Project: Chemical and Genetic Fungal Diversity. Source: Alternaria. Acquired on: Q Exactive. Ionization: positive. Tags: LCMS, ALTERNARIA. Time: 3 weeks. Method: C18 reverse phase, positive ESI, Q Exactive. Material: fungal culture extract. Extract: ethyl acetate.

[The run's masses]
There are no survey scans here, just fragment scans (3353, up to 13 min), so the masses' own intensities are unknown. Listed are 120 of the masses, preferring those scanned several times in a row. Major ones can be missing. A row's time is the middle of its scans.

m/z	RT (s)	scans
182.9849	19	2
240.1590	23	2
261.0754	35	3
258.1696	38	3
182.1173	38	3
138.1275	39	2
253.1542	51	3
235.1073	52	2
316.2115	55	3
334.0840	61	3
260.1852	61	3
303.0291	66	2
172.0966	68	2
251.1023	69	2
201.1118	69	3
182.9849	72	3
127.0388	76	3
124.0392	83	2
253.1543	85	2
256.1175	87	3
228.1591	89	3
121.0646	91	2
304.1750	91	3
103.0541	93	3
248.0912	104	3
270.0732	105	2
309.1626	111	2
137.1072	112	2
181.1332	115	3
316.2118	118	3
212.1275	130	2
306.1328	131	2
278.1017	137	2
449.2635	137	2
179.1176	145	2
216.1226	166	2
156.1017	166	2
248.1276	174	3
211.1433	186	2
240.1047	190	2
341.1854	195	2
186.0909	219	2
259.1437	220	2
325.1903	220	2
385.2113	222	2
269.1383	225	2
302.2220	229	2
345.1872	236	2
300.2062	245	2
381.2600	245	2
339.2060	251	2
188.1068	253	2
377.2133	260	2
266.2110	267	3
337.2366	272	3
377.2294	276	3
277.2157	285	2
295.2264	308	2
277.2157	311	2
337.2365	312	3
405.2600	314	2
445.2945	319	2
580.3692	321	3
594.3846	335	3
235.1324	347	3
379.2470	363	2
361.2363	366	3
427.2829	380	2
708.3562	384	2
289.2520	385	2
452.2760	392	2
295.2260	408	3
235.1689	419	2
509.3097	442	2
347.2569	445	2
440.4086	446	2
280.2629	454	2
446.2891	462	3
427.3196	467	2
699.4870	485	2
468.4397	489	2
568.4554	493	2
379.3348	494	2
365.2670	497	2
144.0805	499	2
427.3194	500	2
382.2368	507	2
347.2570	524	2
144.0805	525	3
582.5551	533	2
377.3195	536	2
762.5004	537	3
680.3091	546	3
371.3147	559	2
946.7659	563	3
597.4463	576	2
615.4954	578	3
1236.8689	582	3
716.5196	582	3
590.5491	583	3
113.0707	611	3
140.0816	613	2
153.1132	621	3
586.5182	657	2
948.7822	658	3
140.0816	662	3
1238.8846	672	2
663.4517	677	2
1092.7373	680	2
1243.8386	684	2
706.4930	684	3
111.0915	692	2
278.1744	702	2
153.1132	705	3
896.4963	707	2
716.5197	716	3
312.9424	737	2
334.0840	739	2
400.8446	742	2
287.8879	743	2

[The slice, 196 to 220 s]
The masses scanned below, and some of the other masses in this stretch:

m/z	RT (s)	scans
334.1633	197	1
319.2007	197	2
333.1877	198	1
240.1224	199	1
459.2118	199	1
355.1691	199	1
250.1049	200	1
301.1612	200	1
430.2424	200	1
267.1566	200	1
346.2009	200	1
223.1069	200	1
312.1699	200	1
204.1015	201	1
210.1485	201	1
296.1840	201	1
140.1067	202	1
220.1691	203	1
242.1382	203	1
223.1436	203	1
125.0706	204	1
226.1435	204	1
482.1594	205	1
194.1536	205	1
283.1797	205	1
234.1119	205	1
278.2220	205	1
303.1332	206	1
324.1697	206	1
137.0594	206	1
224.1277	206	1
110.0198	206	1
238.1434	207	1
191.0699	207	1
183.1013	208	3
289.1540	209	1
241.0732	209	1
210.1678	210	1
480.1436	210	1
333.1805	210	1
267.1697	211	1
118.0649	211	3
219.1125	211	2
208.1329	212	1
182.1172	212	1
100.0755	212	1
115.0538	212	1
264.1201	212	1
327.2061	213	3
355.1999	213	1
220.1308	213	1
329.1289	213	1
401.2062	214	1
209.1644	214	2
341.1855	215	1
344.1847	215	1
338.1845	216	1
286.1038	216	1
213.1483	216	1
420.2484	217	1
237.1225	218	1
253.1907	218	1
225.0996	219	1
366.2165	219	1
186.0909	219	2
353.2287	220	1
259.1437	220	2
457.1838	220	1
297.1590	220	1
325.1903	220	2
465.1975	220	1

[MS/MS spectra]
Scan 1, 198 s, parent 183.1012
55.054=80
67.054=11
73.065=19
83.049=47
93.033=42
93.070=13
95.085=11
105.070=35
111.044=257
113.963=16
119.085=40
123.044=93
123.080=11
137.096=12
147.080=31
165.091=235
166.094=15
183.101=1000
The ion is C10H15O3+. Confidence 1.00.
Peak formulas, by exact mass:
  55.054 C4H7+ (C6H8O3 lost)
  67.054 C5H7+ (C5H8O3 lost)
  73.065 C4H9O+ (C6H6O2 lost)
  83.049 C5H7O+ (C5H8O2 lost)
  93.033 C6H5O+ (C4H10O2 lost)
  93.070 C7H9+ (C3H6O3 lost)
  95.085 C7H11+ (C3H4O3 lost)
  105.070 C8H9+ (C2H6O3 lost)
  111.044 C6H7O2+ (C4H8O lost)
  119.085 C9H11+ (CH2O2 + H2O lost)
  123.044 C7H7O2+ (C3H8O lost)
  123.080 C8H11O+ (C2H4O2 lost)
  137.096 C9H13O+ (CH2O2 lost)
  147.080 C10H11O+ (2 H2O lost)
  165.091 C10H13O2+ (H2O lost)
  183.101 precursor

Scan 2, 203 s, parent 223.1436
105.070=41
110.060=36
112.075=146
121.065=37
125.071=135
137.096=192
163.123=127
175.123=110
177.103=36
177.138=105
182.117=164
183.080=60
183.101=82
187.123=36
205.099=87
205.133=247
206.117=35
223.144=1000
The ion is C12H19N2O2+. Confidence 0.96.
Peak formulas, by exact mass:
  105.070 C8H9+ (C4H10N2O2 lost)
  110.060 C6H8NO+ (C6H11NO lost)
  112.075 C6H10NO+ (C6H9NO lost)
  121.065 C8H9O+ (C4H10N2O lost)
  125.071 C6H9N2O+ (C6H10O lost)
  137.096 C9H13O+ (C3H6N2O lost)
  163.123 C10H15N2+ (C2H4O2 lost)
  175.123 C11H15N2+ (CH4O2 lost)
  177.103 C10H13N2O+ (C2H6O lost)
  177.138 C11H17N2+ (CH2O2 lost)
  182.117 C10H16NO2+ (C2H3N lost)
  187.123 C12H15N2+ (2 H2O lost)
  205.133 C12H17N2O+ (H2O lost)
  206.117 C12H16NO2+ (NH3 lost)
  223.144 precursor

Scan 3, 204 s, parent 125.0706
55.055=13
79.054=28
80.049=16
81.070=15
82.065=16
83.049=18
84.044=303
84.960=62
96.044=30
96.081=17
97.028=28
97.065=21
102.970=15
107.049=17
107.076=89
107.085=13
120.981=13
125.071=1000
The ion is C6H9N2O+. Confidence 1.00.
Peak formulas, by exact mass:
  55.055 C4H7+ (C2H2N2O lost)
  80.049 C5H6N+ (CH3NO lost)
  82.065 C5H8N+ (HNCO lost)
  83.049 C5H7O+ (CH2N2 lost)
  84.044 C4H6NO+ (C2H3N lost)
  96.044 C5H6NO+ (CH3N lost)
  125.071 precursor

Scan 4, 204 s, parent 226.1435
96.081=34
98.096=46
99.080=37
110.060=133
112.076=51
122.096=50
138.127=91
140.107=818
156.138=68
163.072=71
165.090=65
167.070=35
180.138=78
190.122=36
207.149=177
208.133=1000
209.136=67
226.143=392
The ion is C12H20NO3+. Confidence 1.00.
Peak formulas, by exact mass:
  98.096 C6H12N+ (C6H8O3 lost)
  110.060 C6H8NO+ (C6H12O2 lost)
  112.076 C6H10NO+ (C6H10O2 lost)
  122.096 C8H12N+ (C4H8O3 lost)
  138.127 C9H16N+ (C3H4O3 lost)
  140.107 C8H14NO+ (C4H6O2 lost)
  156.138 C9H18NO+ (C3H2O2 lost)
  165.090 C10H13O2+ (C2H7NO lost)
  180.138 C11H18NO+ (CH2O2 lost)
  208.133 C12H18NO2+ (H2O lost)
  226.143 precursor

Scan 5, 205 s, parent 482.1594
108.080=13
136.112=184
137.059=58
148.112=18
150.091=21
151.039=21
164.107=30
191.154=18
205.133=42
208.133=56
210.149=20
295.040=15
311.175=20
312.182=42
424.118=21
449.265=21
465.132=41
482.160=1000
Neutral losses: NH3 to 465.132. Low-mass fragments fit 164.107 C10H14NO+, 150.091 C9H12NO+, 148.112 C10H14N+, 137.059 C8H9O2+, 136.112 C9H14N+, 108.080 C7H10N+.

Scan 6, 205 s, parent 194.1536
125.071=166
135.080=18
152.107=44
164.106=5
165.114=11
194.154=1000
C12H20NO+; most likely C12H19NO as [M+H]+. No structure assigned.

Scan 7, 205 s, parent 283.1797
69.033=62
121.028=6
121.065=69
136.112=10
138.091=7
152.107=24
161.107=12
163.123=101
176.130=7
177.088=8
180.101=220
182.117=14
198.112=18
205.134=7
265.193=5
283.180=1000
Tentative composition C18H23N2O+. Confidence 0.61.
Peak formulas, by exact mass:
  69.033 C4H5O+
  121.065 C8H9O+ (C10H14N2 lost)
  136.112 C9H14N+ (C9H9NO lost)
  152.107 C9H14NO+ (C9H9N lost)
  161.107 C10H13N2+ (C8H10O lost)
  163.123 C10H15N2+ (C8H8O lost)
  283.180 precursor

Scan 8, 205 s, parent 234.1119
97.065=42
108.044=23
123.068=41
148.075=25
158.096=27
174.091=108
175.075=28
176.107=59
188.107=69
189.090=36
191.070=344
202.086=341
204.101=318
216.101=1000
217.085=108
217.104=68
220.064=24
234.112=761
The ion is C13H16NO3+. Confidence 1.00.
Peak formulas, by exact mass:
  97.065 C6H9O+ (C7H7NO2 lost)
  174.091 C11H12NO+ (C2H4O2 lost)
  176.107 C11H14NO+ (C2H2O2 lost)
  188.107 C12H14NO+ (CH2O2 lost)
  191.070 C11H11O3+ (C2H5N lost)
  202.086 C12H12NO2+ (CH4O lost)
  204.101 C12H14NO2+ (CH2O lost)
  216.101 C13H14NO2+ (H2O lost)
  217.085 C13H13O3+ (NH3 lost)
  234.112 precursor

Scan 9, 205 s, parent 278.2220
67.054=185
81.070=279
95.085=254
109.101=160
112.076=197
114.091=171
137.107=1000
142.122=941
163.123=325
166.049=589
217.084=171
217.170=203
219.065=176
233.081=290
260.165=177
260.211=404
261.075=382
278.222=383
Tentative composition C16H28N3O+. Confidence 0.57.
Peak formulas, by exact mass:
  67.054 C5H7+
  81.070 C6H9+ (C10H19N3O lost)
  95.085 C7H11+ (C9H17N3O lost)
  109.101 C8H13+ (C8H15N3O lost)
  112.076 C6H10NO+ (C10H18N2 lost)
  114.091 C6H12NO+ (C10H16N2 lost)
  137.107 C8H13N2+ (C8H15NO lost)
  142.122 C8H16NO+ (C8H12N2 lost)
  163.123 C10H15N2+ (C6H13NO lost)
  217.170 C14H21N2+ (C2H7NO lost)
  260.211 C16H26N3+ (H2O lost)
  278.222 precursor

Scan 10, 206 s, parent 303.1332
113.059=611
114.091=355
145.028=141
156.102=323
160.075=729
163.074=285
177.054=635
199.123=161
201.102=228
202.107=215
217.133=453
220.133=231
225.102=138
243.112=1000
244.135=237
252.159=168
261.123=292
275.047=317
Tentative composition C16H19N2O4+. Confidence 0.61.
Candidates for C16H18N2O4 [M+H]+, with the chance of each:
  CCC(=O)NC1CC2C(=O)Nc3c(C)cccc3C2OC1=O, p=0.04
  [3-(2-acetyliminopropyl)-1-methyl-2-oxoindol-3-yl] acetate, CC(=O)N=C(C)CC1(OC(C)=O)C(=O)N(C)c2ccccc21, p=0.04
  COc1ccc(-c2cc(CC3(NC(C)=O)COC3)no2)cc1, p=0.03
  none of these, p=0.89
Peak formulas, by exact mass:
  113.059 C6H9O2+ (C10H10N2O2 lost)
  114.091 C6H12NO+ (C10H7NO3 lost)
  145.028 C9H5O2+ (C7H14N2O2 lost)
  156.102 C8H14NO2+ (C8H5NO2 lost)
  160.075 C10H10NO+ (C6H9NO3 lost)
  177.054 C10H9O3+ (C6H10N2O lost)
  199.123 C13H15N2+ (C3H4O4 lost)
  201.102 C12H13N2O+ (C4H6O3 lost)
  217.133 C13H17N2O+ (C3H2O3 lost)
  220.133 C13H18NO2+ (C3HNO2 lost)
  225.102 C14H13N2O+ (C2H6O3 lost)
  243.112 C14H15N2O2+ (C2H4O2 lost)
  261.123 C14H17N2O3+ (C2H2O lost)

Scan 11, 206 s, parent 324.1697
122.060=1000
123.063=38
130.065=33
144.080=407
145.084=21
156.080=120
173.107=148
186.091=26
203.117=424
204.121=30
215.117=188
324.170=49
C19H22N3O2+; most likely C19H21N3O2 as [M+H]+. No structure assigned. Confidence 0.99. Likely class: Indoles and derivatives.
Peak formulas, by exact mass:
  122.060 C7H8NO+
  144.080 C10H10N+ (C9H12N2O2 lost)
  156.080 C11H10N+ (C8H12N2O2 lost)
  173.107 C11H13N2+ (C8H9NO2 lost)
  203.117 C12H15N2O+ (C7H7NO lost)
  215.117 C13H15N2O+ (C6H7NO lost)
  324.170 precursor

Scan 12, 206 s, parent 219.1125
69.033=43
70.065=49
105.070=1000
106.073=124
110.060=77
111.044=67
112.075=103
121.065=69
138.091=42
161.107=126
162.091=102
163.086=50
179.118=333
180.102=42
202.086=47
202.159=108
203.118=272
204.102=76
C12H15N2O2+; most likely C12H14N2O2 as [M+H]+. No structure assigned. Confidence 0.72.
Peak formulas, by exact mass:
  69.033 C4H5O+ (C8H10N2O lost)
  70.065 C4H8N+ (C8H7NO2 lost)
  105.070 C8H9+ (C4H6N2O2 lost)
  110.060 C6H8NO+ (C6H7NO lost)
  111.044 C6H7O2+ (C6H8N2 lost)
  112.075 C6H10NO+ (C6H5NO lost)
  121.065 C8H9O+ (C4H6N2O lost)
  138.091 C8H12NO+ (C4H3NO lost)
  161.107 C10H13N2+ (C2H2O2 lost)
  162.091 C10H12NO+ (C2H3NO lost)
  163.086 C9H11N2O+ (C3H4O lost)
  180.102 C10H14NO2+ (C2HN lost)
  202.086 C12H12NO2+ (NH3 lost)

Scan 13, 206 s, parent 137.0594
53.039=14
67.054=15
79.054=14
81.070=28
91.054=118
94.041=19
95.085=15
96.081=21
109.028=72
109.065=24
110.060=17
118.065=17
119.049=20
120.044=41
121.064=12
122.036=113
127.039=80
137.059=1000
The ion is C8H9O2+. Confidence 1.00.
Peak formulas, by exact mass:
  53.039 C4H5+ (C4H4O2 lost)
  67.054 C5H7+ (C3H2O2 lost)
  79.054 C6H7+ (C2H2O2 lost)
  81.070 C6H9+ (C2O2 lost)
  91.054 C7H7+ (CH2O2 lost)
  94.041 C6H6O+•
  109.028 C6H5O2+ (C2H4 lost)
  109.065 C7H9O+ (CO lost)
  119.049 C8H7O+ (H2O lost)
  122.036 C7H6O2+•
  137.059 precursor

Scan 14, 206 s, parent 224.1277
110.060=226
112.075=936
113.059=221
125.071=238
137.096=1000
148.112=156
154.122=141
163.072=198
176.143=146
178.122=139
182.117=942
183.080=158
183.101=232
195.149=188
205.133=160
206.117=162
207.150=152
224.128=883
The ion is C12H18NO3+. Confidence 1.00.
Peak formulas, by exact mass:
  110.060 C6H8NO+ (C6H10O2 lost)
  112.075 C6H10NO+ (C6H8O2 lost)
  113.059 C6H9O2+ (C6H9NO lost)
  137.096 C9H13O+ (C3H5NO2 lost)
  148.112 C10H14N+ (C2H4O3 lost)
  154.122 C9H16NO+ (C3H2O2 lost)
  178.122 C11H16NO+ (CH2O2 lost)
  182.117 C10H16NO2+ (C2H2O lost)
  183.101 C10H15O3+ (C2H3N lost)
  206.117 C12H16NO2+ (H2O lost)
  224.128 precursor

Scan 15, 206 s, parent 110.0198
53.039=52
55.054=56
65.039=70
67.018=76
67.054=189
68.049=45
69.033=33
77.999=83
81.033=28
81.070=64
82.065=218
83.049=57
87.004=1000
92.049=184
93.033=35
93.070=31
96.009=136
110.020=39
Low-mass fragments fit 65.039 C5H5+.

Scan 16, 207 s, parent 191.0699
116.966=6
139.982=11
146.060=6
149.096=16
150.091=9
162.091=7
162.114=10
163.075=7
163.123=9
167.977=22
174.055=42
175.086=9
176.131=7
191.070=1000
Tentative composition C11H11O3+. A better scan would help confirm this.

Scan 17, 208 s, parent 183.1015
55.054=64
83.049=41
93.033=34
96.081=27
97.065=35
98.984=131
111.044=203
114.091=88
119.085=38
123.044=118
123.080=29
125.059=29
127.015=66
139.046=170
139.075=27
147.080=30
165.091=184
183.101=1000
The ion is C10H15O3+. Confidence 1.00.
Peak formulas, by exact mass:
  55.054 C4H7+ (C6H8O3 lost)
  83.049 C5H7O+ (C5H8O2 lost)
  93.033 C6H5O+ (C4H10O2 lost)
  97.065 C6H9O+ (C4H6O2 lost)
  111.044 C6H7O2+ (C4H8O lost)
  119.085 C9H11+ (CH2O2 + H2O lost)
  123.044 C7H7O2+ (C3H8O lost)
  123.080 C8H11O+ (C2H4O2 lost)
  125.059 C7H9O2+ (C3H6O lost)
  139.075 C8H11O2+ (C2H4O lost)
  147.080 C10H11O+ (2 H2O lost)
  165.091 C10H13O2+ (H2O lost)
  183.101 precursor

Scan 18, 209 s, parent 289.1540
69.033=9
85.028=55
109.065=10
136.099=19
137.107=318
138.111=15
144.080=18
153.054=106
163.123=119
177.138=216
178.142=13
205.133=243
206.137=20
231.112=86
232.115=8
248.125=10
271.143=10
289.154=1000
The ion is C16H21N2O3+. Confidence 0.94.
Peak formulas, by exact mass:
  85.028 C4H5O2+
  137.107 C8H13N2+ (C8H8O3 lost)
  144.080 C10H10N+ (C6H11NO3 lost)
  153.054 C8H9O3+ (C8H12N2 lost)
  163.123 C10H15N2+ (C6H6O3 lost)
  177.138 C11H17N2+ (C5H4O3 lost)
  205.133 C12H17N2O+ (C4H4O2 lost)
  231.112 C13H15N2O2+ (C3H6O lost)
  289.154 precursor

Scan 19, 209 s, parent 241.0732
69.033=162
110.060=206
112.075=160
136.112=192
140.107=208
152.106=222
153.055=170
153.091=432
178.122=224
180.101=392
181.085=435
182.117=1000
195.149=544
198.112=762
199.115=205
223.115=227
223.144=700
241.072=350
Low-mass fragments fit 153.091 C9H13O2+, 152.106 C9H14NO+, 140.107 C8H14NO+, 136.112 C9H14N+, 112.075 C6H10NO+, 110.060 C6H8NO+, 69.033 C4H5O+.

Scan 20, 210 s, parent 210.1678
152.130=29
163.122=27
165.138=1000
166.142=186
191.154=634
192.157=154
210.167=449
C12H21N2O+; most likely C12H20N2O as [M+H]+. No structure assigned. The selected precursor is its M+1 isotope peak. Confidence 0.86.

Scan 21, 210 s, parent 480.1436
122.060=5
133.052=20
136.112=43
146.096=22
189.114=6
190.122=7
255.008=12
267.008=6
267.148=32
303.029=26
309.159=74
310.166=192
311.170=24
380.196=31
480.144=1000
Low-mass fragments fit 146.096 C10H12N+, 136.112 C9H14N+. Formula candidates: C23H28Cl2N3O4+, score 0.16.

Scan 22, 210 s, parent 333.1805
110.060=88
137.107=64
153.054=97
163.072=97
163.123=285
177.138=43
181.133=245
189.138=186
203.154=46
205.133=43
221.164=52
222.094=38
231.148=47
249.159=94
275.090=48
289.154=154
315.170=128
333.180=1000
Ion C18H25N2O4+; neutral C18H24N2O4, RDBE 8; structure open.
Peak formulas, by exact mass:
  110.060 C6H8NO+
  137.107 C8H13N2+ (C10H12O4 lost)
  153.054 C8H9O3+ (C10H16N2O lost)
  163.123 C10H15N2+ (C8H10O4 lost)
  177.138 C11H17N2+ (C7H8O4 lost)
  181.133 C10H17N2O+ (C8H8O3 lost)
  189.138 C12H17N2+ (C6H8O4 lost)
  203.154 C13H19N2+ (C5H6O4 lost)
  205.133 C12H17N2O+ (C6H8O3 lost)
  221.164 C13H21N2O+ (C5H4O3 lost)
  231.148 C14H19N2O+ (C4H6O3 lost)
  249.159 C14H21N2O2+ (C4H4O2 lost)
  289.154 C16H21N2O3+ (C2H4O lost)
  315.170 C18H23N2O3+ (H2O lost)
  333.180 precursor

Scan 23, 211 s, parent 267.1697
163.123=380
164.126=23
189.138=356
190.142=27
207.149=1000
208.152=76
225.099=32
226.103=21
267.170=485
C14H23N2O3+; most likely C14H22N2O3 as [M+H]+. No structure assigned. Confidence 0.84.
Peak formulas, by exact mass:
  163.123 C10H15N2+ (C4H8O3 lost)
  189.138 C12H17N2+ (C2H6O3 lost)
  207.149 C12H19N2O+ (C2H4O2 lost)
  267.170 precursor

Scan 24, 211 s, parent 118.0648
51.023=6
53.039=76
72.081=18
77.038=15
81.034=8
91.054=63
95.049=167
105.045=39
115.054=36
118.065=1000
Tentative composition C8H8N+.

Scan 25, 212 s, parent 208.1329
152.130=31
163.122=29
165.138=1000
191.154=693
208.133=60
Tentative composition C12H18NO2+. Much of the strong signal is not assigned to this ion.

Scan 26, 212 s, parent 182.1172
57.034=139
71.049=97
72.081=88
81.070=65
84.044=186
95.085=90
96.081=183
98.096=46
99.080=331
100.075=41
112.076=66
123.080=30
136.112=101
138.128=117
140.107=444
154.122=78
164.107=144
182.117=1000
The ion is C10H16NO2+. Confidence 0.99.
Peak formulas, by exact mass:
  57.034 C3H5O+ (C7H11NO lost)
  71.049 C4H7O+ (C6H9NO lost)
  72.081 C4H10N+ (C6H6O2 lost)
  81.070 C6H9+ (C4H7NO2 lost)
  84.044 C4H6NO+ (C6H10O lost)
  95.085 C7H11+ (C3H5NO2 lost)
  96.081 C6H10N+ (C4H6O2 lost)
  98.096 C6H12N+ (C4H4O2 lost)
  99.080 C6H11O+ (C4H5NO lost)
  100.075 C5H10NO+ (C5H6O lost)
  112.076 C6H10NO+ (C4H6O lost)
  123.080 C8H11O+ (C2H5NO lost)
  136.112 C9H14N+ (CH2O2 lost)
  138.128 C9H16N+ (CO2 lost)
  140.107 C8H14NO+ (C2H2O lost)
  154.122 C9H16NO+ (CO lost)
  164.107 C10H14NO+ (H2O lost)
  182.117 precursor

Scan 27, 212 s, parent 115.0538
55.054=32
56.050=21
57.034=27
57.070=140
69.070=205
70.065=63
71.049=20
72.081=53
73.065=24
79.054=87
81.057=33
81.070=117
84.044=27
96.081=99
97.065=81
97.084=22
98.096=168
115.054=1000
Unassigned.

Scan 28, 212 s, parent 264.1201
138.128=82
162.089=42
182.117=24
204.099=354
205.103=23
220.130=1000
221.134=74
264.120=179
C12H19NNaO4+; most likely C12H19NO4 as [M+Na]+. No structure assigned. Confidence 0.90.
Peak formulas, by exact mass:
  138.128 C9H16N+ (C3H3NaO4 lost)
  162.089 C8H13NNaO+ (C4H6O3 lost)
  204.099 C10H15NNaO2+ (C2H4O2 lost)
  220.130 C11H19NNaO2+ (CO2 lost)
  264.120 precursor

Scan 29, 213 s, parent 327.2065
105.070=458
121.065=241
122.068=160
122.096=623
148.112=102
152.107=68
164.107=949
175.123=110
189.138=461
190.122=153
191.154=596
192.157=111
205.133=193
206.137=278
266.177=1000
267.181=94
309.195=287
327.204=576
The ion is C20H27N2O2+. Confidence 0.94.
Peak formulas, by exact mass:
  105.070 C8H9+
  121.065 C8H9O+
  122.096 C8H12N+
  148.112 C10H14N+ (C10H13NO2 lost)
  152.107 C9H14NO+ (C11H13NO lost)
  164.107 C10H14NO+ (C10H13NO lost)
  175.123 C11H15N2+ (C9H12O2 lost)
  189.138 C12H17N2+ (C8H10O2 lost)
  190.122 C12H16NO+ (C8H11NO lost)
  191.154 C12H19N2+ (C8H8O2 lost)
  205.133 C12H17N2O+ (C8H10O lost)
  266.177 C18H22N2+•
  309.195 C20H25N2O+ (H2O lost)
  327.204 precursor

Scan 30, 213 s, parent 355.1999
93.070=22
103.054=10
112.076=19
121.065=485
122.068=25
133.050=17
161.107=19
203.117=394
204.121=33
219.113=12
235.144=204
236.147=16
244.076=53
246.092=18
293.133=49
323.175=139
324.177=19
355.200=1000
Neutral losses: CH4O to 323.175. Low-mass fragments fit 121.065 C8H9O+. Formula candidates: C21H27N2O3+, score 0.12.

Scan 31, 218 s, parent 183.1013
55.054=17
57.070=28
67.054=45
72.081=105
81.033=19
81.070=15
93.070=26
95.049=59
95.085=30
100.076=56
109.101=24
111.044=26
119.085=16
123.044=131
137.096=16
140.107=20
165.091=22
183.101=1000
The ion is C10H15O3+. Confidence 0.98.
Peak formulas, by exact mass:
  55.054 C4H7+ (C6H8O3 lost)
  57.070 C4H9+ (C6H6O3 lost)
  67.054 C5H7+ (C5H8O3 lost)
  81.033 C5H5O+ (C5H10O2 lost)
  81.070 C6H9+ (C4H6O3 lost)
  93.070 C7H9+ (C3H6O3 lost)
  95.049 C6H7O+ (C4H8O2 lost)
  95.085 C7H11+ (C3H4O3 lost)
  109.101 C8H13+ (C2H2O3 lost)
  111.044 C6H7O2+ (C4H8O lost)
  119.085 C9H11+ (CH2O2 + H2O lost)
  123.044 C7H7O2+ (C3H8O lost)
  137.096 C9H13O+ (CH2O2 lost)
  165.091 C10H13O2+ (H2O lost)
  183.101 precursor

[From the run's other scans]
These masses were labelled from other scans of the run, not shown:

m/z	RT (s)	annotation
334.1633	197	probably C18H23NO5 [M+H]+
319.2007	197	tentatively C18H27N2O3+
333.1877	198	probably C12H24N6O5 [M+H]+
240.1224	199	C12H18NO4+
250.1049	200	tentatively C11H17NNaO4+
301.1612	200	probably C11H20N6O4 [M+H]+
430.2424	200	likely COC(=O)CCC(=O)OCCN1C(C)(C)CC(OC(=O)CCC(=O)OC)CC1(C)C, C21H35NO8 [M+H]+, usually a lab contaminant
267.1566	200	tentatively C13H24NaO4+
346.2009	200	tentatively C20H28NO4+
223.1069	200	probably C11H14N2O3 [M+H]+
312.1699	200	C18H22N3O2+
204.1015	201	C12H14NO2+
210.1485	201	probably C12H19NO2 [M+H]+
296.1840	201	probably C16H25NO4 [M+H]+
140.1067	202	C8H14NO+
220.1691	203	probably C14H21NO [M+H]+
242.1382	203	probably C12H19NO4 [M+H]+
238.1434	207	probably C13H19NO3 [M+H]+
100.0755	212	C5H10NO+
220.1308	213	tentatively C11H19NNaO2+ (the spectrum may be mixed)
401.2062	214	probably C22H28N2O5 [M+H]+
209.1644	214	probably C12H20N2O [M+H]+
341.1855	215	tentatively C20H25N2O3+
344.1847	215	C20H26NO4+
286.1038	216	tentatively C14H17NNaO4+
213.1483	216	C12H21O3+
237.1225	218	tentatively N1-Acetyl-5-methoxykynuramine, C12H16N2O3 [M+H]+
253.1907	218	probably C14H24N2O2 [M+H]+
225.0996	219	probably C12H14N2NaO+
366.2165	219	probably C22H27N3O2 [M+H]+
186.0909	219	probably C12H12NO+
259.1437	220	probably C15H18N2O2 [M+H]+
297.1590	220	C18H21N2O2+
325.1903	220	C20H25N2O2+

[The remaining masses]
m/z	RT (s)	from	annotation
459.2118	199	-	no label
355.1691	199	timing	probably [M+Na]+ of the molecule that gives 333.1877 (C12H24N6O5)
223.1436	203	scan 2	C12H19N2O2+
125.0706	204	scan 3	C6H9N2O+
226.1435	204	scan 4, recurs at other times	C12H20NO3+ (perhaps background, or a peak's tail)
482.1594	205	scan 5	no label
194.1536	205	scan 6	probably C12H19NO [M+H]+
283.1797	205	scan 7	tentatively C18H23N2O+
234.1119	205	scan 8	C13H16NO3+
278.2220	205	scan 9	tentatively C16H28N3O+
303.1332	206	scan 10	tentatively C16H19N2O4+
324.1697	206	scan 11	probably C19H21N3O2 [M+H]+
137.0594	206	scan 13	C8H9O2+
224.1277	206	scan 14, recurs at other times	C12H18NO3+ (perhaps background, or a peak's tail)
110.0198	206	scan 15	no label
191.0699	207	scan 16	tentatively C11H11O3+
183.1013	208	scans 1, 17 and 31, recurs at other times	C10H15O3+ (perhaps background, or a peak's tail)
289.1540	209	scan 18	C16H21N2O3+
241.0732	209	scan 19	no label
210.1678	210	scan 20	perhaps an isotope peak of C12H21N2O+
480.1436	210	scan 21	no label
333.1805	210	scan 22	C18H25N2O4+
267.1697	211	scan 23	probably C14H22N2O3 [M+H]+
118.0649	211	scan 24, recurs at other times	tentatively C8H8N+ (perhaps background, or a peak's tail)
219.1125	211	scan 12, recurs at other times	probably C12H14N2O2 [M+H]+ (perhaps background, or a peak's tail)
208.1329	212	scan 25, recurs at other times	tentatively C12H18NO2+ (the spectrum may be mixed) (perhaps background, or a peak's tail)
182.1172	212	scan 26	C10H16NO2+
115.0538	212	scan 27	no label
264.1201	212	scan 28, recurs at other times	probably C12H19NO4 [M+Na]+ (perhaps background, or a peak's tail)
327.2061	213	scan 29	C20H27N2O2+
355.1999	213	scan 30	no label
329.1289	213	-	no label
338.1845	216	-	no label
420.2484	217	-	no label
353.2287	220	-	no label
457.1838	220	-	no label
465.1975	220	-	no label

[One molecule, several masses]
- At 198 s, 2 masses probably come from one molecule, C12H24N6O5: 333.1877 [M+H]+ and 355.1691 [M+Na]+.